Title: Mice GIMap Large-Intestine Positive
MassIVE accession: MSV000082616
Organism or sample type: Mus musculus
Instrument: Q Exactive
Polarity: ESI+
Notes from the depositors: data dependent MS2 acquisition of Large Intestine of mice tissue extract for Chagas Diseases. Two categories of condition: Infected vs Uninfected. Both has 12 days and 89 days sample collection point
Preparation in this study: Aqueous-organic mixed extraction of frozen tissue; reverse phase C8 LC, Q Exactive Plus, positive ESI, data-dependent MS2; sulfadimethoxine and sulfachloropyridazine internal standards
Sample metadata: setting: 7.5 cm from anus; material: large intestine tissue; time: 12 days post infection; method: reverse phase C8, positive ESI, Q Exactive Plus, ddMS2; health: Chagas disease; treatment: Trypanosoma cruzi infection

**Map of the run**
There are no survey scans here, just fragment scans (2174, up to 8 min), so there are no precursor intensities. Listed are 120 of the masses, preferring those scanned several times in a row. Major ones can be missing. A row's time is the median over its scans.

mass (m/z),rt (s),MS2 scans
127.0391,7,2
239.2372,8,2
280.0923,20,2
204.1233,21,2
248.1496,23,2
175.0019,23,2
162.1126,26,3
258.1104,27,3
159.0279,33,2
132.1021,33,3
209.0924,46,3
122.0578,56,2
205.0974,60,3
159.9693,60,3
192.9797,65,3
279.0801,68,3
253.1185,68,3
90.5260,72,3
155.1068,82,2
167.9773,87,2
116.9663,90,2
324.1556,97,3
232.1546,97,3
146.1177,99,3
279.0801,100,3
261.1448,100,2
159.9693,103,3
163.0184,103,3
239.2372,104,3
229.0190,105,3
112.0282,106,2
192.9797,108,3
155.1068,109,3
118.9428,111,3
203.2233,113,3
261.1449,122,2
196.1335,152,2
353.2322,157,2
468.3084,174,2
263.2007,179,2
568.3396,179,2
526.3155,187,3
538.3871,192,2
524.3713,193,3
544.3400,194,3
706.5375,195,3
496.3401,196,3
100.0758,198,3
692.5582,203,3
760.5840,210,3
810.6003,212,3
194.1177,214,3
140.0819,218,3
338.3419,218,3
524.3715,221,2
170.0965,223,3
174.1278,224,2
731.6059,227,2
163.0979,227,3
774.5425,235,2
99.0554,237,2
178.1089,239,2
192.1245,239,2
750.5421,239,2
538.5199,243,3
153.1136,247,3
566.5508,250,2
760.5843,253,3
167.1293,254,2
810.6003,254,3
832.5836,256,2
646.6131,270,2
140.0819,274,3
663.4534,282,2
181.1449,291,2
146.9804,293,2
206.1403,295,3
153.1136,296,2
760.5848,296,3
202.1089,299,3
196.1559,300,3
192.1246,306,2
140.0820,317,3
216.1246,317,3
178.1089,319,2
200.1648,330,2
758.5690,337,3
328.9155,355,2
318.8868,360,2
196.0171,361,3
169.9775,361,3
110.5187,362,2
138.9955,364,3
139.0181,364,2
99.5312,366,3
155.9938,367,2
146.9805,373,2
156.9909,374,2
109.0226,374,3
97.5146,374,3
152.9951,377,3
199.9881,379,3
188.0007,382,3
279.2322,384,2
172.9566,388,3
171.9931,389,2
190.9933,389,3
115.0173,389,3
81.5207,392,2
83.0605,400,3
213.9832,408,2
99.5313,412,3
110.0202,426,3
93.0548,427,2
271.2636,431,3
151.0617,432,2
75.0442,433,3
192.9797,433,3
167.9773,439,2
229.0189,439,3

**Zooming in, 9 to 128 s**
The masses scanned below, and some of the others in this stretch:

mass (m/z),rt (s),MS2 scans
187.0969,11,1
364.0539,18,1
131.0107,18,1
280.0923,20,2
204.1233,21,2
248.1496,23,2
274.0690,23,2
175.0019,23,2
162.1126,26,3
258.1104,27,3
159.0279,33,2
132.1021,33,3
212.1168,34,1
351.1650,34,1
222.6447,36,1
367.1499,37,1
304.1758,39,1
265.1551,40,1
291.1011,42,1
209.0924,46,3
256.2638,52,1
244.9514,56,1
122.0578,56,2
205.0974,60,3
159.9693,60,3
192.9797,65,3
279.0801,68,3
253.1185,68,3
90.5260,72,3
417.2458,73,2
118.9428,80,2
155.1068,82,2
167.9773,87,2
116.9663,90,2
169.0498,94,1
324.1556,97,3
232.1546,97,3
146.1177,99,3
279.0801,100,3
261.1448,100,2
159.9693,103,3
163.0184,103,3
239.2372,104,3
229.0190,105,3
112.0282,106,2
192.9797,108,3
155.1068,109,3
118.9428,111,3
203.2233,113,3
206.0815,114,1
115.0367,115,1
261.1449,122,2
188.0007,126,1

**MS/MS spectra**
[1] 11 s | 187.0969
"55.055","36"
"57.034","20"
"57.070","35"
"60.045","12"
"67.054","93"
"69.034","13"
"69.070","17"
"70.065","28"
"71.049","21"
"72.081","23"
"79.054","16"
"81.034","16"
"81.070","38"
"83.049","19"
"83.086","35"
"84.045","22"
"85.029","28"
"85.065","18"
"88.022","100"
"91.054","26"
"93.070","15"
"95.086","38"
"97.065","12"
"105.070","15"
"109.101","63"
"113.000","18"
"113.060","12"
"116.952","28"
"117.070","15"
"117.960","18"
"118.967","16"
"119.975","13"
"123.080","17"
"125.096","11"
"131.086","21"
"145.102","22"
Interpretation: Mass differences fit CH2O2 + H2O to 123.080, C5H8O4 to 55.055. Fragments with one fitting formula: 125.096 C8H13O+, 123.080 C8H11O+, 113.060 C6H9O2+, 109.101 C8H13+, 97.065 C6H9O+, 95.086 C7H11+, 93.070 C7H9+, 85.065 C5H9O+, 85.029 C4H5O2+, 83.086 C6H11+, 83.049 C5H7O+, 81.070 C6H9+, 81.034 C5H5O+, 79.054 C6H7+, 71.049 C4H7O+, 70.065 C4H8N+, 69.070 C5H9+, 69.034 C4H5O+, 67.054 C5H7+, 57.070 C4H9+, 57.034 C3H5O+, 55.055 C4H7+. Possible markers: 70.065 (proline immonium). No formula scored well. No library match.

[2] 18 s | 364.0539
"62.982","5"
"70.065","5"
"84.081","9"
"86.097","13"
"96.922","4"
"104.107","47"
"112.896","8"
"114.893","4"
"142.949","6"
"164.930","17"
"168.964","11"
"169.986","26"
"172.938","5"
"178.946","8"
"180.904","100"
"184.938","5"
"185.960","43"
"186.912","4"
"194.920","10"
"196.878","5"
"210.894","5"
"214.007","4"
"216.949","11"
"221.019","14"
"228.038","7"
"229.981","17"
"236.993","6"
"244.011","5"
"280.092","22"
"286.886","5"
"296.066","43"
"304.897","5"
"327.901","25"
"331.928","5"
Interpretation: Best ion formula, uncertain: C9H21KNNaO8P+. Another ion of the same compound would help confirm this.

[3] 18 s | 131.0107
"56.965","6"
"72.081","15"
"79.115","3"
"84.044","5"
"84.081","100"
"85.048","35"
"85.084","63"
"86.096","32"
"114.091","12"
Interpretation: No formula scored well. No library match.

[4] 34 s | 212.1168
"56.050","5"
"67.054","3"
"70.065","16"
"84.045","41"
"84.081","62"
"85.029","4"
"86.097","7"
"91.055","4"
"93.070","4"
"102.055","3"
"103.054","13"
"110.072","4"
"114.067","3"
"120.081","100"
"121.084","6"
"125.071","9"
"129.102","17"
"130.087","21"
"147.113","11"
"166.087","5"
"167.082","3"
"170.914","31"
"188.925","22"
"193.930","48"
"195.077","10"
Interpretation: Fragments with one fitting formula: 147.113 C6H15N2O2+, 120.081 C8H10N+, 103.054 C8H7+, 86.097 C5H12N+, 84.081 C5H10N+, 70.065 C4H8N+, 56.050 C3H6N+. Possible markers: 120.081 (phenylalanine immonium), 84.081 (lysine or pipecolate immonium), 70.065 (proline immonium). No formula scored well. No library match.

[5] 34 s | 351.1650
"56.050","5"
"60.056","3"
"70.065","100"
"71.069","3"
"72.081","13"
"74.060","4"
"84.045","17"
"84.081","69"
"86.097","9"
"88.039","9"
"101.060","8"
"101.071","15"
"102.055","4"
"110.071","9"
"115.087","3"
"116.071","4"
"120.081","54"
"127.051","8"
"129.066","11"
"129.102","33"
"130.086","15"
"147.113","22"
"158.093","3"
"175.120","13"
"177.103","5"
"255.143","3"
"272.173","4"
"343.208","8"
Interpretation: Best ion formula, uncertain: C16H23N4O5+.
Peak formulas, by exact mass: 56.050 = C3H6N+ | 70.065 = C4H8N+ | 72.081 = C4H10N+ | 84.045 = C4H6NO+ | 84.081 = C5H10N+ | 86.097 = C5H12N+ | 88.039 = C3H6NO2+ | 101.060 = C5H9O2+ | 101.071 = C4H9N2O+ | 110.071 = C5H8N3+ | 120.081 = C8H10N+ | 127.051 = C5H7N2O2+ | 129.066 = C5H9N2O2+ | 129.102 = C6H13N2O+ | 130.086 = C6H12NO2+ | 147.113 = C6H15N2O2+ | 175.120 = C6H15N4O2+ | 177.103 = C10H13N2O+
Ranked candidates for C16H22N4O5 [M+H]+: Gly-Phe-Gln, NCC(=O)NC(Cc1ccccc1)C(=O)NC(CCC(N)=O)C(=O)O (0.12) | other (0.88)

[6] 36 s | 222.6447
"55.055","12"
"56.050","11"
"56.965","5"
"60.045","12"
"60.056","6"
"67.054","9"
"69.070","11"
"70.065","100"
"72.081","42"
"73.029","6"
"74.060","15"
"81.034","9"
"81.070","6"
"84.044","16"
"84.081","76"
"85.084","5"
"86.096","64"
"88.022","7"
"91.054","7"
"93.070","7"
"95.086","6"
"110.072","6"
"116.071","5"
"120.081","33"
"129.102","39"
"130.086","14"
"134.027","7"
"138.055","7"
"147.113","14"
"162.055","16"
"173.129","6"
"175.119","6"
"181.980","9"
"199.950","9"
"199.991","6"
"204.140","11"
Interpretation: No formula scored well. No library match.

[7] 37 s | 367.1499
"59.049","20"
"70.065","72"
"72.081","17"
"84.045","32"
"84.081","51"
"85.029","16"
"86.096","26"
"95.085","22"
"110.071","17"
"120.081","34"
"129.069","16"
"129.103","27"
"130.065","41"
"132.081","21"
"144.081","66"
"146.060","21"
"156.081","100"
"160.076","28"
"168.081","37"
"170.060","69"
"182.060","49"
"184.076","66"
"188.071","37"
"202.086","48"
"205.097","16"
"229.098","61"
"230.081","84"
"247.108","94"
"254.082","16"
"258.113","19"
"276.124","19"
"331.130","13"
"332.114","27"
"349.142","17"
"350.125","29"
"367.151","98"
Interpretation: Possibly a dimer of the ion at 184.076. Mass differences fit H2O + NH3 to 332.114, 2 H2O to 331.130, C6H10O5 to 205.097. Tentative formulas, best first: C17H23N2O7+, score 0.92. The first would be C17H22N2O7 as [M+H]+. If C17H23N2O7+: assigned ions: 350.125 C17H20NO7+, 332.114 C17H18NO6+, 331.130 C17H19N2O5+, 276.124 C15H18NO4+, 258.113 C15H16NO3+, 254.082 C15H12NO3+, 247.108 C13H15N2O3+, 230.081 C13H12NO3+, 229.098 C13H13N2O2+, 205.097 C11H13N2O2+, 202.086 C12H12NO2+, 188.071 C11H10NO2+, 184.076 C12H10NO+, 182.060 C12H8NO+, 170.060 C11H8NO+, 168.081 C12H10N+, 160.076 C10H10NO+, 156.081 C11H10N+, 146.060 C9H8NO+, 144.081 C10H10N+, 132.081 C9H10N+, 130.065 C9H8N+, 129.103 C6H13N2O+, 129.069 C10H9+, 120.081 C8H10N+, 95.085 C7H11+, 86.096 C5H12N+, 85.029 C4H5O2+, 84.081 C5H10N+, 84.045 C4H6NO+, 72.081 C4H10N+, 70.065 C4H8N+, 59.049 C3H7O+. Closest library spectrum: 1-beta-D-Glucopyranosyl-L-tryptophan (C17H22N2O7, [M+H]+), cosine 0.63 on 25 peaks; too weak to name it.

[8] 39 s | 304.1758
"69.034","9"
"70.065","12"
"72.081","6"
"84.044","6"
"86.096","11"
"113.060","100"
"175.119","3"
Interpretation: [M+NH4]+ of C14H22O6, probably C=C(C)C(=O)OCCOCCOCCOC(=O)C(=C)C. Likely class: Carboxylic acids and derivatives.
Peak formulas, by exact mass: 69.034 = C4H5O+ from *C(=O)C(=C)C | 113.060 = C6H9O2+ from *CCOC(=O)C(=C)C
Ranked candidates for C14H22O6 [M+NH4]+: C=C(C)C(=O)OCCOCCOCCOC(=O)C(=C)C (0.73) | other (0.27)

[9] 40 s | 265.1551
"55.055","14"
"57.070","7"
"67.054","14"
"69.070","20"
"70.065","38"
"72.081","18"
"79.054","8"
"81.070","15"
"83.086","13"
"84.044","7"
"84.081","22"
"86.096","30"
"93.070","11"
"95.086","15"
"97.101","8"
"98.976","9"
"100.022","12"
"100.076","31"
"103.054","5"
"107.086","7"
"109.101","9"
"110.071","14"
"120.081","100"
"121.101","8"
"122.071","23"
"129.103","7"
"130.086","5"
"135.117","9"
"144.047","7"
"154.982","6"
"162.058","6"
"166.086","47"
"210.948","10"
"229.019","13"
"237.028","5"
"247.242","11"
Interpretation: Likely formula C14H20N2O3 ([M+H]+, ion C14H21N2O3+). Likely class: Carboxylic acids and derivatives.
Peak formulas, by exact mass: 55.055 = C4H7+ | 57.070 = C4H9+ | 67.054 = C5H7+ | 69.070 = C5H9+ | 70.065 = C4H8N+ | 72.081 = C4H10N+ | 79.054 = C6H7+ | 81.070 = C6H9+ | 83.086 = C6H11+ | 84.044 = C4H6NO+ | 84.081 = C5H10N+ | 86.096 = C5H12N+ | 93.070 = C7H9+ | 95.086 = C7H11+ | 97.101 = C7H13+ | 100.076 = C5H10NO+ | 103.054 = C8H7+ | 107.086 = C8H11+ | 109.101 = C8H13+ | 120.081 = C8H10N+ | 121.101 = C9H13+ | 129.103 = C6H13N2O+ | 130.086 = C6H12NO2+ | 135.117 = C10H15+ | 166.086 = C9H12NO2+ loss of C5H9NO
Ranked candidates for C14H20N2O3 [M+H]+: Valylphenylalanine, CC(C)C(N)C(=O)NC(Cc1ccccc1)C(=O)O (0.22) | 2-(5-aminopentanoylamino)-3-phenylpropanoic acid, NCCCCC(=O)NC(Cc1ccccc1)C(=O)O (0.04) | other (0.74)

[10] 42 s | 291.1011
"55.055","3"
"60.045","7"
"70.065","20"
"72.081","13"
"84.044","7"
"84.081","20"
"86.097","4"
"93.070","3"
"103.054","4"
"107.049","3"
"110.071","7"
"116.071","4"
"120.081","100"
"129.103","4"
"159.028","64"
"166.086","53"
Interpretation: Fragments with one fitting formula: 120.081 C8H10N+, 110.071 C5H8N3+, 84.081 C5H10N+, 84.044 C4H6NO+, 72.081 C4H10N+, 70.065 C4H8N+, 60.045 C2H6NO+. Possible markers: 120.081 (phenylalanine immonium), 84.081 (lysine or pipecolate immonium), 70.065 (proline immonium). No formula scored well. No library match.

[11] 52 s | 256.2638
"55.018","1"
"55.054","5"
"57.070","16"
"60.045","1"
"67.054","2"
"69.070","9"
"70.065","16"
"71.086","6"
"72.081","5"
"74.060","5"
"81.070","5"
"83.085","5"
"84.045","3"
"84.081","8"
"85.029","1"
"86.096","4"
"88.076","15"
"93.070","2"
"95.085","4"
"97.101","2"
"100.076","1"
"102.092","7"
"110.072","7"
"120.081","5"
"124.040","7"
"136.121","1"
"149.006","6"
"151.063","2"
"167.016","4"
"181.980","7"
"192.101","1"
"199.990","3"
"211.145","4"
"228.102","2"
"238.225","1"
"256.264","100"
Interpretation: Likely formula C16H33NO ([M+H]+, ion C16H34NO+).
Peak formulas, by exact mass: 55.018 = C3H3O+ | 55.054 = C4H7+ | 57.070 = C4H9+ | 60.045 = C2H6NO+ | 67.054 = C5H7+ | 69.070 = C5H9+ | 70.065 = C4H8N+ | 71.086 = C5H11+ | 72.081 = C4H10N+ | 74.060 = C3H8NO+ | 81.070 = C6H9+ | 83.085 = C6H11+ | 84.081 = C5H10N+ | 86.096 = C5H12N+ | 88.076 = C4H10NO+ | 93.070 = C7H9+ | 95.085 = C7H11+ | 97.101 = C7H13+ | 100.076 = C5H10NO+ | 102.092 = C5H12NO+ | 256.264 = precursor
Ranked candidates for C16H33NO [M+H]+: Palmitamide, CCCCCCCCCCCCCCCC(N)=O (0.19) | other (0.81)

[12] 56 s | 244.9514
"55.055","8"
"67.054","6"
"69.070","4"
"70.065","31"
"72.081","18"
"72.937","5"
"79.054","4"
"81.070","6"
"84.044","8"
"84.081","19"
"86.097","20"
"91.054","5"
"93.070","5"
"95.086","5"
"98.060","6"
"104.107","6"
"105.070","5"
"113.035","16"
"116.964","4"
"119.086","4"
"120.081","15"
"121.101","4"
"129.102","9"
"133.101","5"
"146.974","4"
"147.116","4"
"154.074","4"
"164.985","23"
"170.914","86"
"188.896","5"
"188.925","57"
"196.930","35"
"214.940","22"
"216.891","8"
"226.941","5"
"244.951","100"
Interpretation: Reads as iron adduct ion (FeC4H10O6Cl+).

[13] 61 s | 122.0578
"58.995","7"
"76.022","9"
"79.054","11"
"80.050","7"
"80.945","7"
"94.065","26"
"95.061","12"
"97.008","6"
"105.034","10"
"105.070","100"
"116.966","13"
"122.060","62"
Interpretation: Likely formula C7H7NO ([M+H]+, ion C7H8NO+).

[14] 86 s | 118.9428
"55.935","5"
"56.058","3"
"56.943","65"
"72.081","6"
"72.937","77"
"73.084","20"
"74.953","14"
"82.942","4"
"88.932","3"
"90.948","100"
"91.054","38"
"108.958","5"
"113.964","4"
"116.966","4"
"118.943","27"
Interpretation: Reads as inorganic or metal-containing ion.

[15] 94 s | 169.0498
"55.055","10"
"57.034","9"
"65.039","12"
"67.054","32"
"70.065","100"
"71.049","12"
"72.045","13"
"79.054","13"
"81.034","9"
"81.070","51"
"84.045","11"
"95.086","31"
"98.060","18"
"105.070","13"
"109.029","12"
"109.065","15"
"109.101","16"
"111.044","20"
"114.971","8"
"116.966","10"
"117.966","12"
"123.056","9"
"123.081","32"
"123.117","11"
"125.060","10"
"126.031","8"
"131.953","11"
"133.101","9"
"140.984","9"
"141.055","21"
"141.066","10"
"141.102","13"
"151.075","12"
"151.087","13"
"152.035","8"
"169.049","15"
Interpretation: Mass differences fit CO to 141.055, CO2 to 125.060, C2H4O2 to 109.029. Fragments with one fitting formula: 141.055 C7H9O3+, 125.060 C7H9O2+, 123.056 C6H7N2O+, 111.044 C6H7O2+, 109.065 C7H9O+, 109.029 C6H5O2+, 81.070 C6H9+, 81.034 C5H5O+, 79.054 C6H7+, 71.049 C4H7O+, 67.054 C5H7+, 65.039 C5H5+, 57.034 C3H5O+, 55.055 C4H7+. No formula scored well. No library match.

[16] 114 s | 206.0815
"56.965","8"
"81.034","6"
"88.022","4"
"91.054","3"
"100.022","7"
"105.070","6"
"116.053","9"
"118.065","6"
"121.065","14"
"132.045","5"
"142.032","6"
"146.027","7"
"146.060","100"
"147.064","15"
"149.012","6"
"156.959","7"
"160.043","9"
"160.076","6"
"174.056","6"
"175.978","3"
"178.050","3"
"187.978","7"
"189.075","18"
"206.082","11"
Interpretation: Likely formula C11H11NO3 ([M+H]+, ion C11H12NO3+).
Peak formulas, by exact mass: 81.034 = C5H5O+ | 105.070 = C8H9+ | 118.065 = C8H8N+ loss of C3H4O3 | 121.065 = C8H9O+ loss of C3H3NO2 | 132.045 = C8H6NO+ loss of C3H6O2 | 146.060 = C9H8NO+ loss of C2H4O2 | 160.076 = C10H10NO+ loss of CH2O2 | 174.056 = C10H8NO2+ loss of CH4O | 206.082 = precursor

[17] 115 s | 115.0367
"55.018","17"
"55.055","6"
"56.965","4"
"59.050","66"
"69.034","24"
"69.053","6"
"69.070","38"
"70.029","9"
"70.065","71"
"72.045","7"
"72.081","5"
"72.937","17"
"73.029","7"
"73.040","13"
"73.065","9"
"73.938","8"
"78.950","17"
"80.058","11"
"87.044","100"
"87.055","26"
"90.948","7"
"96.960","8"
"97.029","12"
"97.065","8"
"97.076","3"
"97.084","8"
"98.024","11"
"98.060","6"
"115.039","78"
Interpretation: Fragments with one fitting formula: 73.040 C2H5N2O+, 73.029 C3H5O2+, 70.029 C3H4NO+, 59.050 C3H7O+. No formula scored well. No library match.

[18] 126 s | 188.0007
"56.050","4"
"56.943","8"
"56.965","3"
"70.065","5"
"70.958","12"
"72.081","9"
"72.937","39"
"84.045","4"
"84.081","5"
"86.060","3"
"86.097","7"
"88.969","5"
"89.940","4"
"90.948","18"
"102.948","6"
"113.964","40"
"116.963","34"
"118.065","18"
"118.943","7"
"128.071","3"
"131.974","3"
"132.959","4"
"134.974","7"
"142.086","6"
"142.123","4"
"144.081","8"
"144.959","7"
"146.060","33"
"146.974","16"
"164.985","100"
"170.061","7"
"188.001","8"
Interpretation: Reads as inorganic or metal-containing ion.

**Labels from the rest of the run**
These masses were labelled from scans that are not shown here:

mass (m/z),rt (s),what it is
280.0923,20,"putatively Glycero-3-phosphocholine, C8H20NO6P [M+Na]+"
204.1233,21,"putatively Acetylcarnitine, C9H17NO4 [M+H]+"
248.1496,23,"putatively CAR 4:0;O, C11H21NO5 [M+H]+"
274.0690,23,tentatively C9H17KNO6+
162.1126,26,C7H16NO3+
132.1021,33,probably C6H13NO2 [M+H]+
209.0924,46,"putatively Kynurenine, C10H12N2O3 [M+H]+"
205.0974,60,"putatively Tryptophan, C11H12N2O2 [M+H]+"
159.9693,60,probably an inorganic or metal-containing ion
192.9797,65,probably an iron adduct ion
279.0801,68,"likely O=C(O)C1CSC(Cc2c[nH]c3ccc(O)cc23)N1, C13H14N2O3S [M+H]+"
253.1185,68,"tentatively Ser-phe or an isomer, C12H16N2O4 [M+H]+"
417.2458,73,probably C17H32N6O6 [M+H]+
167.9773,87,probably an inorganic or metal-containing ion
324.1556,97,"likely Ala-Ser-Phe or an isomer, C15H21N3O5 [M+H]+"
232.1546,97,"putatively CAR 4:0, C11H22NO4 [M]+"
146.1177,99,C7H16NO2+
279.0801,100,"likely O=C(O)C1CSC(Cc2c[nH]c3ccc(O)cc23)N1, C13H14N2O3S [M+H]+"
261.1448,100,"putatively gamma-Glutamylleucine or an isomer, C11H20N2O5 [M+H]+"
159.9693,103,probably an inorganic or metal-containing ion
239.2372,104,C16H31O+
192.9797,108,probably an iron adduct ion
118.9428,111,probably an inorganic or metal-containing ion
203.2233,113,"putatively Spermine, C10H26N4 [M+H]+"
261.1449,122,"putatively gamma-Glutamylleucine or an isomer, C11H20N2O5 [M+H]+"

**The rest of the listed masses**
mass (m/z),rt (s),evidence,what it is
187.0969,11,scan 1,unknown
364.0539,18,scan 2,tentatively C9H21KNNaO8P+
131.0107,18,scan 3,unknown
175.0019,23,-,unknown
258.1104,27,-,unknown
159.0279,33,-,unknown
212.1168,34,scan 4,unknown
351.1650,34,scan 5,tentatively C16H23N4O5+
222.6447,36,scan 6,unknown
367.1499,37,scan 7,unknown
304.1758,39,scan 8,"likely C=C(C)C(=O)OCCOCCOCCOC(=O)C(=C)C, C14H22O6 [M+NH4]+, usually a lab contaminant"
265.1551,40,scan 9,probably C14H20N2O3 [M+H]+
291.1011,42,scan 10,unknown
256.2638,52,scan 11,probably C16H33NO [M+H]+
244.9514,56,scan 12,probably an iron adduct ion
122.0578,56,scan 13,probably C7H7NO [M+H]+
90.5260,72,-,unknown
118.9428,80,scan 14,probably an inorganic or metal-containing ion
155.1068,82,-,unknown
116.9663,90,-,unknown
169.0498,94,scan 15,unknown
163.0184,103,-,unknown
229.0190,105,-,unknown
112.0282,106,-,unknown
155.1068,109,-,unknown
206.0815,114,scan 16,probably C11H11NO3 [M+H]+
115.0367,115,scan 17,unknown
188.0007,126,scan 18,probably an inorganic or metal-containing ion